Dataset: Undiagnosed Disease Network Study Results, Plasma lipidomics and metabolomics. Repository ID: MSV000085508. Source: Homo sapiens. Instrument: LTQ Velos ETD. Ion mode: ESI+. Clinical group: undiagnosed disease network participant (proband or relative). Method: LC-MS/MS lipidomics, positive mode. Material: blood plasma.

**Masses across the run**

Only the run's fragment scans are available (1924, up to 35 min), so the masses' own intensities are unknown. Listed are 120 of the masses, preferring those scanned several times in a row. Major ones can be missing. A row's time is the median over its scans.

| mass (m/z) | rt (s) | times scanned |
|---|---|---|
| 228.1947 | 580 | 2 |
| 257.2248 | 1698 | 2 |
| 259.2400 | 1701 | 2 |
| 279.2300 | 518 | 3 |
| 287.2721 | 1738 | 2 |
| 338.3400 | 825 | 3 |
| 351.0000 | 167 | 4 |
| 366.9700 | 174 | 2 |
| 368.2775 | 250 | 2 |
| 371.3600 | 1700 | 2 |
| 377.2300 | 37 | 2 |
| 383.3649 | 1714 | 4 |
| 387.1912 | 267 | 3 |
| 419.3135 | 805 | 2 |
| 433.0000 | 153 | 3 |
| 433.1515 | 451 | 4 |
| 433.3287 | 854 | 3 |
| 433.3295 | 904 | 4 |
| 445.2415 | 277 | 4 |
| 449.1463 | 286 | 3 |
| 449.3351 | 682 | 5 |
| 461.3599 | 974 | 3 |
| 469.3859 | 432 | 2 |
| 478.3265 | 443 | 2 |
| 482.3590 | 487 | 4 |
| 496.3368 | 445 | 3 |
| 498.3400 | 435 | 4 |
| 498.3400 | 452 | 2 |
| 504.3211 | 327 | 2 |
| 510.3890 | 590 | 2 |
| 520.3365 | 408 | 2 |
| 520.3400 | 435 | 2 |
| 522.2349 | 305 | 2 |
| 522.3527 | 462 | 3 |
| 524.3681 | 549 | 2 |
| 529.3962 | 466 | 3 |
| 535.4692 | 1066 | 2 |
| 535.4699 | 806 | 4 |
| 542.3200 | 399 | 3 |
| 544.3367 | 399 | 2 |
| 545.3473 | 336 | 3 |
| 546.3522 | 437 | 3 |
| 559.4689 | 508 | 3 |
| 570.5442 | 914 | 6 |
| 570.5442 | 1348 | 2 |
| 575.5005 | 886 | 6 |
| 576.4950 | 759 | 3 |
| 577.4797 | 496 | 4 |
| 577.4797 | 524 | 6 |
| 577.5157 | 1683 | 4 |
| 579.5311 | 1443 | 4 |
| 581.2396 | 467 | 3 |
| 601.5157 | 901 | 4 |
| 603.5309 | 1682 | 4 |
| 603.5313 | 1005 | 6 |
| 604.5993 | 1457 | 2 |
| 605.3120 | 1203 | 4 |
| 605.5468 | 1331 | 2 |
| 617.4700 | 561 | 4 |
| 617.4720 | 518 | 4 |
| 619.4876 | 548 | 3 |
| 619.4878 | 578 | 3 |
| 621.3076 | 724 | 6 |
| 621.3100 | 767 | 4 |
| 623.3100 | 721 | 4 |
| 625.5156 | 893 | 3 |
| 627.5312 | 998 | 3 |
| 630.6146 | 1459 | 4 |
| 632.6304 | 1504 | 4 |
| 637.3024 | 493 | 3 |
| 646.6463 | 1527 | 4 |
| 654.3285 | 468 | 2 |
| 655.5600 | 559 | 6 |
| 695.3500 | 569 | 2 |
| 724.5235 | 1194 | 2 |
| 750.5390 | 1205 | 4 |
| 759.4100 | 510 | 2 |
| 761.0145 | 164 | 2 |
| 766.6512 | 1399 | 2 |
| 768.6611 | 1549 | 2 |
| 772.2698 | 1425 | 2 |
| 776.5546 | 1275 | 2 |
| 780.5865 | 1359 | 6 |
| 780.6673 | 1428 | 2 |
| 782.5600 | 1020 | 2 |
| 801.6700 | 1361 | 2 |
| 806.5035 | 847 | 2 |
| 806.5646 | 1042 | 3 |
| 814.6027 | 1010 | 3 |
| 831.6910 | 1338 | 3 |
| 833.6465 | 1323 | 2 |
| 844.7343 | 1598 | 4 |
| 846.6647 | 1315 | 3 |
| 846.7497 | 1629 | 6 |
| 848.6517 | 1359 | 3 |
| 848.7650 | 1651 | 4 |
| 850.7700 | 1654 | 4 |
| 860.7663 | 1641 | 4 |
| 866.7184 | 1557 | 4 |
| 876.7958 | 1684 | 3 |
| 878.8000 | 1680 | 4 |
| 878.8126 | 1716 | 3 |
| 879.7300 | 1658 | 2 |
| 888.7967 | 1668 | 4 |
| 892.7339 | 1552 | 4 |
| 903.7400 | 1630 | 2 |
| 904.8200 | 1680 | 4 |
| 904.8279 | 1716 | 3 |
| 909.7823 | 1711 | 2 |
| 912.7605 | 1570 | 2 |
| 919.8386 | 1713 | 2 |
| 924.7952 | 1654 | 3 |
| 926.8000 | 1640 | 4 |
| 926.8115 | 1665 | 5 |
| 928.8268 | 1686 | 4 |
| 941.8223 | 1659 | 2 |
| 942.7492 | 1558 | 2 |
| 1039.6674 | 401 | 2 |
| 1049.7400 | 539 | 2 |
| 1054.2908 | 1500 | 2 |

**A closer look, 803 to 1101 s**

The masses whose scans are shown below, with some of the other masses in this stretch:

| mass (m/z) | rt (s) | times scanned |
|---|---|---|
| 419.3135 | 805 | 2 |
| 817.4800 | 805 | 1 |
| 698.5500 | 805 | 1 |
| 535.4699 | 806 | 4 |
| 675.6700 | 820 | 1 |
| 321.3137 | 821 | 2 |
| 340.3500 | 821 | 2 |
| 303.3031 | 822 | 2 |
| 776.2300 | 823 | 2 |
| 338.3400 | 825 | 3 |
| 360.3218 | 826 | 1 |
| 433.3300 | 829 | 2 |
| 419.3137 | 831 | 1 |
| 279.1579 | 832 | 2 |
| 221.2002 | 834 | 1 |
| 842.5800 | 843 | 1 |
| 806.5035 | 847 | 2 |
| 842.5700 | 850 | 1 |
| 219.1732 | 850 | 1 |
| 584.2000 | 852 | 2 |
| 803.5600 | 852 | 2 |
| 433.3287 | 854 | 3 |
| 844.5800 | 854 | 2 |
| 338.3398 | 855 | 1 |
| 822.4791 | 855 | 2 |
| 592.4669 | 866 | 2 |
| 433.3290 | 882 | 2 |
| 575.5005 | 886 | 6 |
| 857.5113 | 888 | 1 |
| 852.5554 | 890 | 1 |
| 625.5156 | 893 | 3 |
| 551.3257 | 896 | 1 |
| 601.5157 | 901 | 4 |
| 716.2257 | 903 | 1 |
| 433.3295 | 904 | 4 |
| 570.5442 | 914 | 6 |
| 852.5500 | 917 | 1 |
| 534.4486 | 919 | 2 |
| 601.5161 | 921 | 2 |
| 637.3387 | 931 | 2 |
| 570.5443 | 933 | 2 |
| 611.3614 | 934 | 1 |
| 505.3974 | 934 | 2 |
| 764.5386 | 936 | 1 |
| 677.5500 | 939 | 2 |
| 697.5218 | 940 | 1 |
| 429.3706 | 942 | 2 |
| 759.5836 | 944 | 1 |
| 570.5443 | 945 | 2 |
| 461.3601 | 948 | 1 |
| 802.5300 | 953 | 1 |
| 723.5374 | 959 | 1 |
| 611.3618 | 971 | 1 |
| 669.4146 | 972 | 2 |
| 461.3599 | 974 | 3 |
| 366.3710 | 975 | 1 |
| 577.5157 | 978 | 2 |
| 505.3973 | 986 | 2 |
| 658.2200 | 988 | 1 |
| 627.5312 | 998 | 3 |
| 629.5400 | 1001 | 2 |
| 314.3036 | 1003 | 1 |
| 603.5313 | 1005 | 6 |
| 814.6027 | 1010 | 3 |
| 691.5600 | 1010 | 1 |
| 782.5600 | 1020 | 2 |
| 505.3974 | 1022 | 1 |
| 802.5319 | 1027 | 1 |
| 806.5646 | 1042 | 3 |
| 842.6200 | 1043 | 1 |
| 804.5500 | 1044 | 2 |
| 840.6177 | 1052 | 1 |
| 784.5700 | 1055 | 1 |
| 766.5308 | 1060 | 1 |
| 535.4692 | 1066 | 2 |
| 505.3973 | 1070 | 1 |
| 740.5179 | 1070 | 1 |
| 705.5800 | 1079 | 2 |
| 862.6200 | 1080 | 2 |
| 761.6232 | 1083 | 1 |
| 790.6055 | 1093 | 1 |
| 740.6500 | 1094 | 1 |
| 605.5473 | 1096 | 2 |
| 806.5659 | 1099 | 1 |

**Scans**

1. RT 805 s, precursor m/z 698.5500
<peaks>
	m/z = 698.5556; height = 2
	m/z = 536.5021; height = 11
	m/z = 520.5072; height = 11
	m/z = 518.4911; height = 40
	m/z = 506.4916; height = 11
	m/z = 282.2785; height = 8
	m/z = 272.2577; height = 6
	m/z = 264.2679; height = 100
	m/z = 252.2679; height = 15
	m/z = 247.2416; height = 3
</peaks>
HexCer 18:1;O2/16:1, C40H75NO8, [M+H]+; hexosylceramide by its class-specific fragments. Double-bond positions are not determined.
Fragment ions: m/z 698.5556 precursor; m/z 536.5021 C34H66NO3+ loss of C6H10O5; m/z 520.5072 C34H66NO2+ loss of C6H10O6; m/z 518.4911 C34H64NO2+ loss of C6H12O6; m/z 506.4916 C33H64NO2+ loss of C7H12O6; m/z 282.2785 C18H36NO+; m/z 272.2577 C16H34NO2+; m/z 264.2679 C18H34N+; m/z 252.2679 C17H34N+

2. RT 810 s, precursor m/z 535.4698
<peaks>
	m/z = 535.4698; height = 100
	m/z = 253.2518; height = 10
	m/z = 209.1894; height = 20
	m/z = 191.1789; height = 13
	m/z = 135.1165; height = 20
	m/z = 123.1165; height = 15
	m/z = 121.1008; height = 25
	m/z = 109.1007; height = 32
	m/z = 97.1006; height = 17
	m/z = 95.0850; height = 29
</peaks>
The ion is C34H63O4+. Estimated probability 0.95. Likely class: Glycerolipids.
Fragment ions: m/z 535.4698 precursor; m/z 253.2518 C17H33O+; m/z 209.1894 C14H25O+; m/z 191.1789 C14H23+; m/z 135.1165 C10H15+; m/z 123.1165 C9H15+; m/z 121.1008 C9H13+; m/z 109.1007 C8H13+; m/z 97.1006 C7H13+; m/z 95.0850 C7H11+

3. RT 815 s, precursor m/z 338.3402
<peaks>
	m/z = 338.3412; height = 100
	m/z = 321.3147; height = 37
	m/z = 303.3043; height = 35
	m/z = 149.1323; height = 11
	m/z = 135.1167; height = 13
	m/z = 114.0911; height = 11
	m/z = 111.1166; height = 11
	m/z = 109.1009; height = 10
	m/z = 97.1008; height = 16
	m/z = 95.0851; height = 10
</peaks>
Lipid FA 22:1 amide (C22H43NO, [M+H]+), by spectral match. Double-bond position and branching are not determined. Compound class: fatty acid amide.
Fragment ions: m/z 338.3412 precursor; m/z 321.3147 C22H41O+ loss of NH3; m/z 303.3043 C22H39+ loss of H2O + NH3; m/z 149.1323 C11H17+; m/z 135.1167 C10H15+; m/z 114.0911 C6H12NO+; m/z 111.1166 C8H15+; m/z 109.1009 C8H13+; m/z 97.1008 C7H13+

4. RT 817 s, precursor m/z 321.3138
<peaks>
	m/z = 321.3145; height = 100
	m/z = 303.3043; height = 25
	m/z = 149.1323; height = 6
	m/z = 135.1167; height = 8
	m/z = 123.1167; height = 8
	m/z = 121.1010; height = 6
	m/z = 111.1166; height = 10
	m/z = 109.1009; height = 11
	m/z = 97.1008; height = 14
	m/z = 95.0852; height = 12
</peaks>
Appears at about the same time as scan 3, and the two masses fit one molecule, C22H43NO, as [M+H]+ there and [M+H-NH3]+ here. So this ion is probably C22H41O+.
Fragment ions: m/z 321.3145 precursor; m/z 303.3043 C22H39+ loss of H2O; m/z 149.1323 C11H17+ loss of C11H24O; m/z 135.1167 C10H15+ loss of C12H26O; m/z 123.1167 C9H15+ loss of C13H26O; m/z 121.1010 C9H13+; m/z 111.1166 C8H15+; m/z 109.1009 C8H13+; m/z 97.1008 C7H13+; m/z 95.0852 C7H11+

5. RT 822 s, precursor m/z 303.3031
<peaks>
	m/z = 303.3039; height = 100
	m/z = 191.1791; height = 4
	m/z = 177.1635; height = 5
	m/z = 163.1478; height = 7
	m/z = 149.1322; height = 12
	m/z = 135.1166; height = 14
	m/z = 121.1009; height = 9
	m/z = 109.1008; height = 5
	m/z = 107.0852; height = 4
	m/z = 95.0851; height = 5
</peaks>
The ion is C22H39+. May be an in-source fragment. Estimated probability 1.00.
Fragment ions: m/z 303.3039 precursor; m/z 191.1791 C14H23+ loss of C8H16; m/z 177.1635 C13H21+ loss of C9H18; m/z 163.1478 C12H19+ loss of C10H20; m/z 149.1322 C11H17+ loss of C11H22; m/z 135.1166 C10H15+ loss of C12H24; m/z 121.1009 C9H13+ loss of C13H26; m/z 109.1008 C8H13+ loss of C14H26; m/z 107.0852 C8H11+ loss of C14H28; m/z 95.0851 C7H11+

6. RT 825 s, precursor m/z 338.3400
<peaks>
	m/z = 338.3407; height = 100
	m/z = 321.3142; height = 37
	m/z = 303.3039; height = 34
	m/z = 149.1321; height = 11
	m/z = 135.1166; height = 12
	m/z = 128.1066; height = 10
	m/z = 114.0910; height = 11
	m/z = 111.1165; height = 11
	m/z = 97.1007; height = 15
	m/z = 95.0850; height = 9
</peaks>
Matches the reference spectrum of FA 22:1 amide: C22H43NO, ion [M+H]+. Double-bond position and branching are not determined. Class: fatty acid amide.
Fragment ions: m/z 338.3407 precursor; m/z 321.3142 C22H41O+ loss of NH3; m/z 303.3039 C22H39+ loss of H2O + NH3; m/z 149.1321 C11H17+; m/z 135.1166 C10H15+; m/z 128.1066 C7H14NO+; m/z 114.0910 C6H12NO+; m/z 111.1165 C8H15+; m/z 97.1007 C7H13+

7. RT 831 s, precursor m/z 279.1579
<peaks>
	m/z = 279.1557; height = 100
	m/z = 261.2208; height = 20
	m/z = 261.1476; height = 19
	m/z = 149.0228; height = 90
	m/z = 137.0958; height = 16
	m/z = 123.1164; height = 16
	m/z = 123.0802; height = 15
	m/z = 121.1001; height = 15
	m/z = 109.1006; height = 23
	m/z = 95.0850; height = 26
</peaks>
C16H23O4+; most likely C16H22O4 as [M+H]+. No structure assigned. Estimated probability 0.96.
Candidates for C16H22O4 [M+H]+, with the chance of each: Dibutyl phthalate, CCCCOC(=O)c1ccccc1C(=O)OCCCC 12%; Octyl hydrogen phthalate, CCCCCCCCOC(=O)c1ccccc1C(=O)O 3%; not listed 85%
Fragment ions: m/z 279.1557 precursor; m/z 261.1476 C16H21O3+ loss of H2O; m/z 149.0228 C8H5O3+ loss of C8H18O; m/z 137.0958 C9H13O+ loss of C7H10O3; m/z 123.1164 C9H15+ loss of C7H8O4; m/z 123.0802 C8H11O+ loss of C8H12O3; m/z 121.1001 C9H13+ loss of C7H10O4; m/z 109.1006 C8H13+ loss of C8H10O4; m/z 95.0850 C7H11+ loss of C9H12O4

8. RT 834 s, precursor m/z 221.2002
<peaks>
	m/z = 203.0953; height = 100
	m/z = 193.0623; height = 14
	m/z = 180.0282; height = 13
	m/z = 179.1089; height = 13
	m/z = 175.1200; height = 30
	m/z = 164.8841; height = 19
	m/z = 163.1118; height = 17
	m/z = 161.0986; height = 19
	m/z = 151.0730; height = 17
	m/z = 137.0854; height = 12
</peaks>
Unassigned.

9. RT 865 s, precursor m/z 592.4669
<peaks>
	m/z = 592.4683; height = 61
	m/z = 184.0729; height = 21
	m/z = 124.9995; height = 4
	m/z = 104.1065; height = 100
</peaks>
Lipid LPC O-24:1 (C32H66NO6P, [M+H]+); chains and positions are not fixed. Estimated probability 0.94.
Fragment ions: m/z 592.4683 precursor; m/z 184.0729 C5H15NO4P+; m/z 104.1065 C5H14NO+

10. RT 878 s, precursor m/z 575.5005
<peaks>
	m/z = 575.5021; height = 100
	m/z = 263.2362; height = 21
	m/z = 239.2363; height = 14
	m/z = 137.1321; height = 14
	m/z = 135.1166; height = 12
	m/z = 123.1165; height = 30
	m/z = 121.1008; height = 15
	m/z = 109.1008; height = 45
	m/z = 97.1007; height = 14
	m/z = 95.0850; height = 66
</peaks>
The ion is C37H67O4+. Estimated probability 0.99. Likely class: Glycerolipids.
Fragment ions: m/z 575.5021 precursor; m/z 263.2362 C18H31O+; m/z 239.2363 C16H31O+; m/z 137.1321 C10H17+; m/z 135.1166 C10H15+; m/z 123.1165 C9H15+; m/z 121.1008 C9H13+; m/z 109.1008 C8H13+; m/z 97.1007 C7H13+; m/z 95.0850 C7H11+

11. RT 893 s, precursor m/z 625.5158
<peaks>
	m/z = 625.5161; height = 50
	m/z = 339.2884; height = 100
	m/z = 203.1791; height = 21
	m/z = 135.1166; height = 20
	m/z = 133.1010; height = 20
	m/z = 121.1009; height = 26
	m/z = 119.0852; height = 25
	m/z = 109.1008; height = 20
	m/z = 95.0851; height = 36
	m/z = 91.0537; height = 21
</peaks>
C41H69O4+; most likely C41H70O5 as [M+H-H2O]+. No structure assigned. Estimated probability 0.98. Likely class: Glycerolipids.
Fragment ions: m/z 625.5161 precursor; m/z 339.2884 C21H39O3+; m/z 203.1791 C15H23+; m/z 135.1166 C10H15+; m/z 133.1010 C10H13+; m/z 121.1009 C9H13+; m/z 119.0852 C9H11+; m/z 109.1008 C8H13+; m/z 95.0851 C7H11+; m/z 91.0537 C7H7+

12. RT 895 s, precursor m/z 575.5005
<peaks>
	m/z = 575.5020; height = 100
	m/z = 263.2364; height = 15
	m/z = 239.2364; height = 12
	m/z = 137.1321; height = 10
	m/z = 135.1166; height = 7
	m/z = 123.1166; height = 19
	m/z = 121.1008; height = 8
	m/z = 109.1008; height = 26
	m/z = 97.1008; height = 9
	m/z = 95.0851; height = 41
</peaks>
The ion is C37H67O4+. Estimated probability 0.99. Likely class: Glycerolipids.
Fragment ions: m/z 575.5020 precursor; m/z 263.2364 C18H31O+; m/z 239.2364 C16H31O+; m/z 137.1321 C10H17+; m/z 135.1166 C10H15+; m/z 123.1166 C9H15+; m/z 121.1008 C9H13+; m/z 109.1008 C8H13+; m/z 97.1008 C7H13+; m/z 95.0851 C7H11+

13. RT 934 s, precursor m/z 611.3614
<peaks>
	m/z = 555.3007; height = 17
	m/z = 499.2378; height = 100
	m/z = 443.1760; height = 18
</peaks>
Ion formula probably C40H52O3P+. Estimated probability 0.66. Likely class: Benzene and substituted derivatives.
Candidates for C40H51O3P [M+H]+, with the chance of each: CC(C)(C)c1ccc(OP(Oc2ccc(-c3ccccc3)cc2)Oc2ccc(C(C)(C)C)cc2C(C)(C)C)c(C(C)(C)C)c1 (in silico) 10%; not listed 90%
Fragment ions: m/z 555.3007 C36H44O3P+ loss of C4H8; m/z 499.2378 C32H36O3P+ loss of C8H16; m/z 443.1760 C28H28O3P+ loss of C12H24

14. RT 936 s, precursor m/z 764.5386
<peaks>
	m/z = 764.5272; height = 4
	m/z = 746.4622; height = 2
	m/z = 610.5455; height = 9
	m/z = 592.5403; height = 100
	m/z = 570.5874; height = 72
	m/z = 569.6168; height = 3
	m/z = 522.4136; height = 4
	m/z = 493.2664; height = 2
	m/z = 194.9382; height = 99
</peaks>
Ion formula probably C40H79NO10P+. A better scan would help confirm this.

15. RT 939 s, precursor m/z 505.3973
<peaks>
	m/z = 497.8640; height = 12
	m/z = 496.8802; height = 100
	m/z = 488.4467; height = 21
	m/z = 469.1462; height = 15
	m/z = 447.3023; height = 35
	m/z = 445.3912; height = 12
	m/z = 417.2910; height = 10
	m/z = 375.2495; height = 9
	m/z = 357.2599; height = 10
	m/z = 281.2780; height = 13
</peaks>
Ion formula probably C30H53N2O4+. A better scan would help confirm this. Some main peaks are unassigned, so the spectrum may be mixed.

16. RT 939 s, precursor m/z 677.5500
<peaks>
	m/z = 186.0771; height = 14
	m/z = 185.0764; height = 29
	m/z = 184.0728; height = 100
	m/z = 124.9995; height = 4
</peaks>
Reads as inorganic or metal-containing ion. A better scan would help confirm this. Estimated probability 0.72.

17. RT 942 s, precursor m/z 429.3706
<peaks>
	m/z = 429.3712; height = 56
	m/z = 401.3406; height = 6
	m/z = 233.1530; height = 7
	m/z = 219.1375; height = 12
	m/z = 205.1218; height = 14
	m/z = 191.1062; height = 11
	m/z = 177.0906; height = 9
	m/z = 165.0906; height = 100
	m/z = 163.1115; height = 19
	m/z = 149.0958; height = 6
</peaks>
The ion is C29H49O2+. Estimated probability 0.98. Likely class: Prenol lipids.
Fragment ions: m/z 429.3712 precursor; m/z 401.3406 C27H45O2+ loss of C2H4; m/z 233.1530 C15H21O2+ loss of C14H28; m/z 219.1375 C14H19O2+; m/z 205.1218 C13H17O2+; m/z 191.1062 C12H15O2+; m/z 177.0906 C11H13O2+; m/z 165.0906 C10H13O2+; m/z 163.1115 C11H15O+; m/z 149.0958 C10H13O+

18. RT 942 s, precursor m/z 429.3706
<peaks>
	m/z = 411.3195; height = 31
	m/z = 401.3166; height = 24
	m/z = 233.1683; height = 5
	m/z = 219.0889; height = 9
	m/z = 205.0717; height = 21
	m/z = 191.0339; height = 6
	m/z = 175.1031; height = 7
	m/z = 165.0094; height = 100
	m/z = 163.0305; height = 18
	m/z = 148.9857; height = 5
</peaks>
The ion is C29H49O2+. A better scan would help confirm this. Some main peaks are unassigned, so the spectrum may be mixed.

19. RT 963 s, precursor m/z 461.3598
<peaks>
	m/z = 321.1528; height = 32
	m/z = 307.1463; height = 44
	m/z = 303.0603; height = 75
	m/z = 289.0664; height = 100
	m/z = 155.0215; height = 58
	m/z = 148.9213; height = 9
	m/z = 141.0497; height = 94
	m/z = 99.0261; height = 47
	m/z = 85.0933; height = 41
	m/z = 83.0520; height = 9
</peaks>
Ion formula probably C29H49O4+. A better scan would help confirm this. Some main peaks are unassigned, so the spectrum may be mixed.

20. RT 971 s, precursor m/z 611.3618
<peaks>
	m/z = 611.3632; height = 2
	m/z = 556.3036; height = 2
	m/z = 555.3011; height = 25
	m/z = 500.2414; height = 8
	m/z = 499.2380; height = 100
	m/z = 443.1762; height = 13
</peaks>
Ion formula probably C40H52O3P+. Estimated probability 0.66. Likely class: Benzene and substituted derivatives.
Candidates for C40H51O3P [M+H]+, with the chance of each: CC(C)(C)c1ccc(OP(Oc2ccc(-c3ccccc3)cc2)Oc2ccc(C(C)(C)C)cc2C(C)(C)C)c(C(C)(C)C)c1 (in silico) 10%; not listed 90%
Fragment ions: m/z 611.3632 precursor; m/z 555.3011 C36H44O3P+ loss of C4H8; m/z 499.2380 C32H36O3P+ loss of C8H16; m/z 443.1762 C28H28O3P+ loss of C12H24

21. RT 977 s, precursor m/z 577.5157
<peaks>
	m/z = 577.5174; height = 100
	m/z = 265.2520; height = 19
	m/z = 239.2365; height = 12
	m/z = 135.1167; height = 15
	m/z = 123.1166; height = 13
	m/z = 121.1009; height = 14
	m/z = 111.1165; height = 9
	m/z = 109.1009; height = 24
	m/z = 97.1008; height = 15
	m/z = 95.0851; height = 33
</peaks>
The ion is C37H69O4+. Estimated probability 1.00. Likely class: Glycerolipids.
Fragment ions: m/z 577.5174 precursor; m/z 265.2520 C18H33O+; m/z 239.2365 C16H31O+; m/z 135.1167 C10H15+; m/z 123.1166 C9H15+; m/z 121.1009 C9H13+; m/z 111.1165 C8H15+; m/z 109.1009 C8H13+; m/z 97.1008 C7H13+; m/z 95.0851 C7H11+

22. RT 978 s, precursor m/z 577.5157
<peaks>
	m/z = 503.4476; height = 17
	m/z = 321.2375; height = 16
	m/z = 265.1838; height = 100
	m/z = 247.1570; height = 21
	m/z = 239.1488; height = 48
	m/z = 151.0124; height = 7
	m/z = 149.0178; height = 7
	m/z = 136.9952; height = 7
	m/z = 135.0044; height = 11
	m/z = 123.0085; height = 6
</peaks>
The ion is C37H69O4+. A better scan would help confirm this.

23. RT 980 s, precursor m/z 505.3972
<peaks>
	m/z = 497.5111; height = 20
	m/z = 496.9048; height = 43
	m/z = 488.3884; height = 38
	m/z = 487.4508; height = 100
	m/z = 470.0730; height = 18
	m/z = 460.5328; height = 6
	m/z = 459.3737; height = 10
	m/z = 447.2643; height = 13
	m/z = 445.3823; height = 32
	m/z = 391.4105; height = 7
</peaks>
Ion formula probably C30H53N2O4+. A better scan would help confirm this. Some main peaks are unassigned, so the spectrum may be mixed.

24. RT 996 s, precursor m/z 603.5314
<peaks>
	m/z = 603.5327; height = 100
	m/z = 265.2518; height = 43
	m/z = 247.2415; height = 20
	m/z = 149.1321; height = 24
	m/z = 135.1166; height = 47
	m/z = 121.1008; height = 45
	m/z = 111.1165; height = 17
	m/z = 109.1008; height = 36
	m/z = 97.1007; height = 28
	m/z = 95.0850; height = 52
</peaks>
C39H71O4+; most likely C39H72O5 as [M+H-H2O]+. No structure assigned. Estimated probability 0.96. Likely class: Glycerolipids.
Fragment ions: m/z 603.5327 precursor; m/z 265.2518 C18H33O+; m/z 247.2415 C18H31+; m/z 149.1321 C11H17+; m/z 135.1166 C10H15+; m/z 121.1008 C9H13+; m/z 111.1165 C8H15+; m/z 109.1008 C8H13+; m/z 97.1007 C7H13+; m/z 95.0850 C7H11+

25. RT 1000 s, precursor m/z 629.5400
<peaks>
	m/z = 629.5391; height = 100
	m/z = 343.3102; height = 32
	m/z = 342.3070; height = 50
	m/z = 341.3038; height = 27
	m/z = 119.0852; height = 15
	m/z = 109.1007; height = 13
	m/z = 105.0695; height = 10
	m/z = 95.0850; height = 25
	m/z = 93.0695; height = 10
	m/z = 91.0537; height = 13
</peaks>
Fragments with one fitting formula: 119.0852 C9H11+, 109.1007 C8H13+, 105.0695 C8H9+, 95.0850 C7H11+, 93.0695 C7H9+, 91.0537 C7H7+.

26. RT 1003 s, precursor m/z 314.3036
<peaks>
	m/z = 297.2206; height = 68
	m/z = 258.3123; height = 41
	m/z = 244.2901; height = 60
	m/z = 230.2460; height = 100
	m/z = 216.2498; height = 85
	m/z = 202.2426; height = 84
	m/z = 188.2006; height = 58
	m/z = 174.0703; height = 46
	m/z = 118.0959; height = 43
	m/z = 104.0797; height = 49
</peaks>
The ion is C19H40NO2+.

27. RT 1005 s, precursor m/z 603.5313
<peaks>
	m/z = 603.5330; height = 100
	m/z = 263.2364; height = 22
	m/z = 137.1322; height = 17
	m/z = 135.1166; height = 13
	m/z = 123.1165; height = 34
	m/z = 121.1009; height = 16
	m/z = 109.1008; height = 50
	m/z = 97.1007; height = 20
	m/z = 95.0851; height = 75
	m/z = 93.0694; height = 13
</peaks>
C39H71O4+; most likely C39H72O5 as [M+H-H2O]+. No structure assigned. Estimated probability 0.92. Likely class: Glycerolipids.
Fragment ions: m/z 603.5330 precursor; m/z 263.2364 C18H31O+; m/z 137.1322 C10H17+; m/z 135.1166 C10H15+; m/z 123.1165 C9H15+; m/z 121.1009 C9H13+; m/z 109.1008 C8H13+; m/z 97.1007 C7H13+; m/z 95.0851 C7H11+; m/z 93.0694 C7H9+

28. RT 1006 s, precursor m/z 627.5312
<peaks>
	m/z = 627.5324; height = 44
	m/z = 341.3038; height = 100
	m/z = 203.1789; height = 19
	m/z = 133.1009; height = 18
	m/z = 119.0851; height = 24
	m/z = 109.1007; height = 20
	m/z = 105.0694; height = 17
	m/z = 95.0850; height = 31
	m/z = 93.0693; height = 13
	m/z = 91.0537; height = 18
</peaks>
The ion is C41H71O4+. Estimated probability 0.96. Likely class: Glycerolipids.
Fragment ions: m/z 627.5324 precursor; m/z 341.3038 C21H41O3+; m/z 203.1789 C15H23+; m/z 133.1009 C10H13+; m/z 119.0851 C9H11+; m/z 109.1007 C8H13+; m/z 105.0694 C8H9+; m/z 95.0850 C7H11+; m/z 93.0693 C7H9+; m/z 91.0537 C7H7+

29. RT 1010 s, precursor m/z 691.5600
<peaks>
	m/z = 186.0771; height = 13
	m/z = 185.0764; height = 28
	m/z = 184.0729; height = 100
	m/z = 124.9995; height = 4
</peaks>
Reads as inorganic or metal-containing ion. A better scan would help confirm this. Estimated probability 0.77.

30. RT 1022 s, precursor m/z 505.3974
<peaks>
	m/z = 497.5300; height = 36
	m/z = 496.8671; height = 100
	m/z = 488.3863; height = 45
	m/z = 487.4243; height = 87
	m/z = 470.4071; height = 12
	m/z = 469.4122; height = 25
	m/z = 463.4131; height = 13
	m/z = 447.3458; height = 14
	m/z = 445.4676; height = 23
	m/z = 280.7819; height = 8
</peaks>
Ion formula probably C30H53N2O4+. A better scan would help confirm this. Some main peaks are unassigned, so the spectrum may be mixed.

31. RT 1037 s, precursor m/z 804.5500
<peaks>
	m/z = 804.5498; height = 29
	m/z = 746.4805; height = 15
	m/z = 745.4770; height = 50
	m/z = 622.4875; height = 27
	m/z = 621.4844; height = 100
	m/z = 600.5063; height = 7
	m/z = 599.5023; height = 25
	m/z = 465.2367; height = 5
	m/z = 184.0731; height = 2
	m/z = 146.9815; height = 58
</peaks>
C44H80NNaO8P+; most likely C44H80NO8P as [M+Na]+. No structure assigned. Estimated probability 0.92. Likely class: Glycerophospholipids.
Fragment ions: m/z 804.5498 precursor; m/z 745.4770 C41H71NaO8P+ loss of C3H9N; m/z 599.5023 C39H67O4+; m/z 465.2367 C23H39NaO6P+; m/z 146.9815 C2H5NaO4P+

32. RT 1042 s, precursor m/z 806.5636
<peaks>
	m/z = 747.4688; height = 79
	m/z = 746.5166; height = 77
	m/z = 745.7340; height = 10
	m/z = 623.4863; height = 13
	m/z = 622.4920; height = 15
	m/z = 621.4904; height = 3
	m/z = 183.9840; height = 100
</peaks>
Ion formula probably C46H81NO8P+. A better scan would help confirm this. Some main peaks are unassigned, so the spectrum may be mixed.

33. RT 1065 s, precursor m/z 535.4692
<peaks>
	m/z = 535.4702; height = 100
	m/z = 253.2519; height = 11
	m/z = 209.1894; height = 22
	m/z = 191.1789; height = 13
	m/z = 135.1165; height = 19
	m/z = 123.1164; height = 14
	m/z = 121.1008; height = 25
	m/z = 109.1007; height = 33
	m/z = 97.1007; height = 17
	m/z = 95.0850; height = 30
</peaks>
The ion is C34H63O4+. Estimated probability 0.95. Likely class: Glycerolipids.
Fragment ions: m/z 535.4702 precursor; m/z 253.2519 C17H33O+; m/z 209.1894 C14H25O+; m/z 191.1789 C14H23+; m/z 135.1165 C10H15+; m/z 123.1164 C9H15+; m/z 121.1008 C9H13+; m/z 109.1007 C8H13+; m/z 97.1007 C7H13+; m/z 95.0850 C7H11+

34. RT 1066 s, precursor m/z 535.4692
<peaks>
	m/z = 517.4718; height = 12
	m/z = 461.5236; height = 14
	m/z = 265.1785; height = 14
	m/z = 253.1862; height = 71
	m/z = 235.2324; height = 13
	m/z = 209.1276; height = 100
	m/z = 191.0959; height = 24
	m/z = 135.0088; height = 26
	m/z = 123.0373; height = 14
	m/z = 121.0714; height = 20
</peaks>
The ion is C34H63O4+. A better scan would help confirm this.

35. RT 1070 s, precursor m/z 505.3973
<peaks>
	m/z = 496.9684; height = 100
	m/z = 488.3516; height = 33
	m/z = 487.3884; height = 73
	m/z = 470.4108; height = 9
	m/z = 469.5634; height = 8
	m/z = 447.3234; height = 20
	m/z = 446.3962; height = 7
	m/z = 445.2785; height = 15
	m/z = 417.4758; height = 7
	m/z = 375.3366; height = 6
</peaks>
Ion formula probably C30H53N2O4+.

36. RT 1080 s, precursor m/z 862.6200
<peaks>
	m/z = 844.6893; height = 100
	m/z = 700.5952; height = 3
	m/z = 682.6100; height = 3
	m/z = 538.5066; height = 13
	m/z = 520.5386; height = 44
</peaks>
The ion is C46H88NO13+. A better scan would help confirm this. Some main peaks are unassigned, so the spectrum may be mixed.

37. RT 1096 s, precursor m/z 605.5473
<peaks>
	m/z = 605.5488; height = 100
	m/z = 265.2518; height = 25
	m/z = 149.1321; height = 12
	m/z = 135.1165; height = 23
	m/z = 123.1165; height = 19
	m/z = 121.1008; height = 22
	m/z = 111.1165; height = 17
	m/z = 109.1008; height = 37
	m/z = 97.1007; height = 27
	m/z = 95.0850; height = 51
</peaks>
C39H73O4+; most likely C39H74O5 as [M+H-H2O]+. No structure assigned. Estimated probability 0.95. Likely class: Glycerolipids.
Fragment ions: m/z 605.5488 precursor; m/z 265.2518 C18H33O+; m/z 149.1321 C11H17+; m/z 135.1165 C10H15+; m/z 123.1165 C9H15+; m/z 121.1008 C9H13+; m/z 111.1165 C8H15+; m/z 109.1008 C8H13+; m/z 97.1007 C7H13+; m/z 95.0850 C7H11+

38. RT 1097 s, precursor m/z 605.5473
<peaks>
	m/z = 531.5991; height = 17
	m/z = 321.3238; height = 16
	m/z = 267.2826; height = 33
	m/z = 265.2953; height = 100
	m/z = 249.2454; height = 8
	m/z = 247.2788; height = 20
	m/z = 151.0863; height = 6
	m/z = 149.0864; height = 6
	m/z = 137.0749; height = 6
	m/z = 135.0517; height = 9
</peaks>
The ion is C39H73O4+. A better scan would help confirm this.

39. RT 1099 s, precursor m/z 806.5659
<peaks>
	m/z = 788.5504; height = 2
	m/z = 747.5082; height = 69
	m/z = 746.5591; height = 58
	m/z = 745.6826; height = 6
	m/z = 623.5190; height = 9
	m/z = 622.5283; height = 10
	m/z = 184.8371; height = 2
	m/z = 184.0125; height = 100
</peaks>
Ion formula probably C46H81NO8P+. Estimated probability 0.77. Likely class: Glycerophospholipids. A better scan would help confirm this.
Fragment ions: m/z 746.5591 C45H79O6P+•; m/z 623.5190 C45H67O+

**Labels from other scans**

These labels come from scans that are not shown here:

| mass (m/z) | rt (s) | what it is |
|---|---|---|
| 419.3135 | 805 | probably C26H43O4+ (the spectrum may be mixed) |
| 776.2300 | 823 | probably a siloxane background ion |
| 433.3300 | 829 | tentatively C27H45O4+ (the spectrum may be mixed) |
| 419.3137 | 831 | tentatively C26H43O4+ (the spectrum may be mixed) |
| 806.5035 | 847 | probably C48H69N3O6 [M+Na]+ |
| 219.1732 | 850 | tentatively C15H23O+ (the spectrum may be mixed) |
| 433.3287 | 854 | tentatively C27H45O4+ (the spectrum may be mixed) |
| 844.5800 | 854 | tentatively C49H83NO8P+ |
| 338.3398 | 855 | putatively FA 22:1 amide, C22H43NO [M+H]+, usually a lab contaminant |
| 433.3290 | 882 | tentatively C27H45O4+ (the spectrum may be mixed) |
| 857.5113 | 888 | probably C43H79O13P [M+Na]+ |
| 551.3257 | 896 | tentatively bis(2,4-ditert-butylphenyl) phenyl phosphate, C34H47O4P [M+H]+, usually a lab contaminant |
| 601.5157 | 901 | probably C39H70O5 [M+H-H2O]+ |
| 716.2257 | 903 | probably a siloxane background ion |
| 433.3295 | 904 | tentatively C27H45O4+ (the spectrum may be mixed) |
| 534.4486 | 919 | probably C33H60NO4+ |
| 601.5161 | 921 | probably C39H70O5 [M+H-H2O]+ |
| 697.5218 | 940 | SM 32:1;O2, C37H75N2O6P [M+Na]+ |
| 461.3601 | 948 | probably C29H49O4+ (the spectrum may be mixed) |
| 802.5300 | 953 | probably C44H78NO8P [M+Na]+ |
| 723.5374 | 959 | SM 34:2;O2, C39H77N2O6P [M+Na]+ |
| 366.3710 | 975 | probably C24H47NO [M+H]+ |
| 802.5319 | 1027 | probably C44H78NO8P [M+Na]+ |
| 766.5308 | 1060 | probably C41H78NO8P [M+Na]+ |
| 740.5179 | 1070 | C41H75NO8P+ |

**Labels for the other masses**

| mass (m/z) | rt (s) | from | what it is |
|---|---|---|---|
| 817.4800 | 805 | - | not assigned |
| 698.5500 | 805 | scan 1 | HexCer 18:1;O2/16:1, C40H75NO8 [M+H]+ |
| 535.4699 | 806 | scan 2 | C34H63O4+ |
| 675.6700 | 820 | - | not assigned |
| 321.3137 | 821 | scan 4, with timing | probably [M+H-NH3]+ of the molecule that gives 338.3400 (putatively FA 22:1 amide), usually a lab contaminant |
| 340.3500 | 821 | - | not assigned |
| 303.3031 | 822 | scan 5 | C22H39+ |
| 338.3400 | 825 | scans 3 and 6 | putatively FA 22:1 amide, C22H43NO [M+H]+, usually a lab contaminant |
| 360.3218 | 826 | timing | probably [M+Na]+ of the molecule that gives 338.3400 (putatively FA 22:1 amide), usually a lab contaminant |
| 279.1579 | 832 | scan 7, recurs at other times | probably C16H22O4 [M+H]+ (perhaps background, or a peak's tail) |
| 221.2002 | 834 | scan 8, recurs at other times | not assigned (perhaps background, or a peak's tail) |
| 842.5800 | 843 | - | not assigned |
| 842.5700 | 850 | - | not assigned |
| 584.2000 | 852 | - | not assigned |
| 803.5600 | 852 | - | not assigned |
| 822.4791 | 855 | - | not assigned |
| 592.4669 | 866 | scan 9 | LPC O-24:1, C32H66NO6P [M+H]+ |
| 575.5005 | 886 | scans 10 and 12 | C37H67O4+ |
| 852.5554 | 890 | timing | probably [M+NH4]+ of the molecule that gives 857.5113 (C43H79O13P) |
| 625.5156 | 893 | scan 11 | probably C41H70O5 [M+H-H2O]+ |
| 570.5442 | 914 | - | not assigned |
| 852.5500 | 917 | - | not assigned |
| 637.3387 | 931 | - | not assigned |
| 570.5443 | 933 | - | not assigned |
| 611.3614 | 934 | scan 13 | tentatively C40H52O3P+ |
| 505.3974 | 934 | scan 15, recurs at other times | tentatively C30H53N2O4+ (the spectrum may be mixed) (perhaps background, or a peak's tail) |
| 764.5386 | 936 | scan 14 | tentatively C40H79NO10P+ |
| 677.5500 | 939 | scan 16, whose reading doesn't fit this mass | not assigned |
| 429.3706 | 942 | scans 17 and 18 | C29H49O2+ |
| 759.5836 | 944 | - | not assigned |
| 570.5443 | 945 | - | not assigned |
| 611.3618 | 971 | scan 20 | tentatively C40H52O3P+ |
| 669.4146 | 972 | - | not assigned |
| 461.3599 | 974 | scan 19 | tentatively C29H49O4+ (the spectrum may be mixed) |
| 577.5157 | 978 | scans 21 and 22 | C37H69O4+ |
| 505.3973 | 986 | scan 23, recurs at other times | tentatively C30H53N2O4+ (the spectrum may be mixed) (perhaps background, or a peak's tail) |
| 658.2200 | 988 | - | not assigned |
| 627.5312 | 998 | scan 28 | C41H71O4+ |
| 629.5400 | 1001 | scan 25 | not assigned |
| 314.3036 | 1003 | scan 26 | probably C19H40NO2+ |
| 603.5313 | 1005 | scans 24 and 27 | probably C39H72O5 [M+H-H2O]+ |
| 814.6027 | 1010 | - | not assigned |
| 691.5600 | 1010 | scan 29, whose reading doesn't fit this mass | not assigned |
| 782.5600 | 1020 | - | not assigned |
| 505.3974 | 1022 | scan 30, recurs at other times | tentatively C30H53N2O4+ (the spectrum may be mixed) (perhaps background, or a peak's tail) |
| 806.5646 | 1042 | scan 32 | tentatively C46H81NO8P+ (the spectrum may be mixed) |
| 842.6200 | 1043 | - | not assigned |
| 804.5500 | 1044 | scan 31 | probably C44H80NO8P [M+Na]+ |
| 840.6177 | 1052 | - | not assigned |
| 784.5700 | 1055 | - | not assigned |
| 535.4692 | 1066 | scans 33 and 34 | C34H63O4+ |
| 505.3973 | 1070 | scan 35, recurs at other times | tentatively C30H53N2O4+ (perhaps background, or a peak's tail) |
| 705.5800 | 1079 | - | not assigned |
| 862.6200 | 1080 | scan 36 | probably C46H88NO13+ (the spectrum may be mixed) |
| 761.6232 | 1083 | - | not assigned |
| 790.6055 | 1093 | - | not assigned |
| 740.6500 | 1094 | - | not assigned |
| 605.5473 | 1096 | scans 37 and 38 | probably C39H74O5 [M+H-H2O]+ |
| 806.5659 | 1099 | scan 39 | tentatively C46H81NO8P+ |

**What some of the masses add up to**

- At 825 s, 3 masses probably come from one molecule, putatively FA 22:1 amide (C22H43NO), usually a lab contaminant: 338.3400 [M+H]+, 360.3218 [M+Na]+ and 321.3137 [M+H-NH3]+.
- At 888 s, 2 masses probably come from one molecule, C43H79O13P: 857.5113 [M+Na]+ and 852.5554 [M+NH4]+.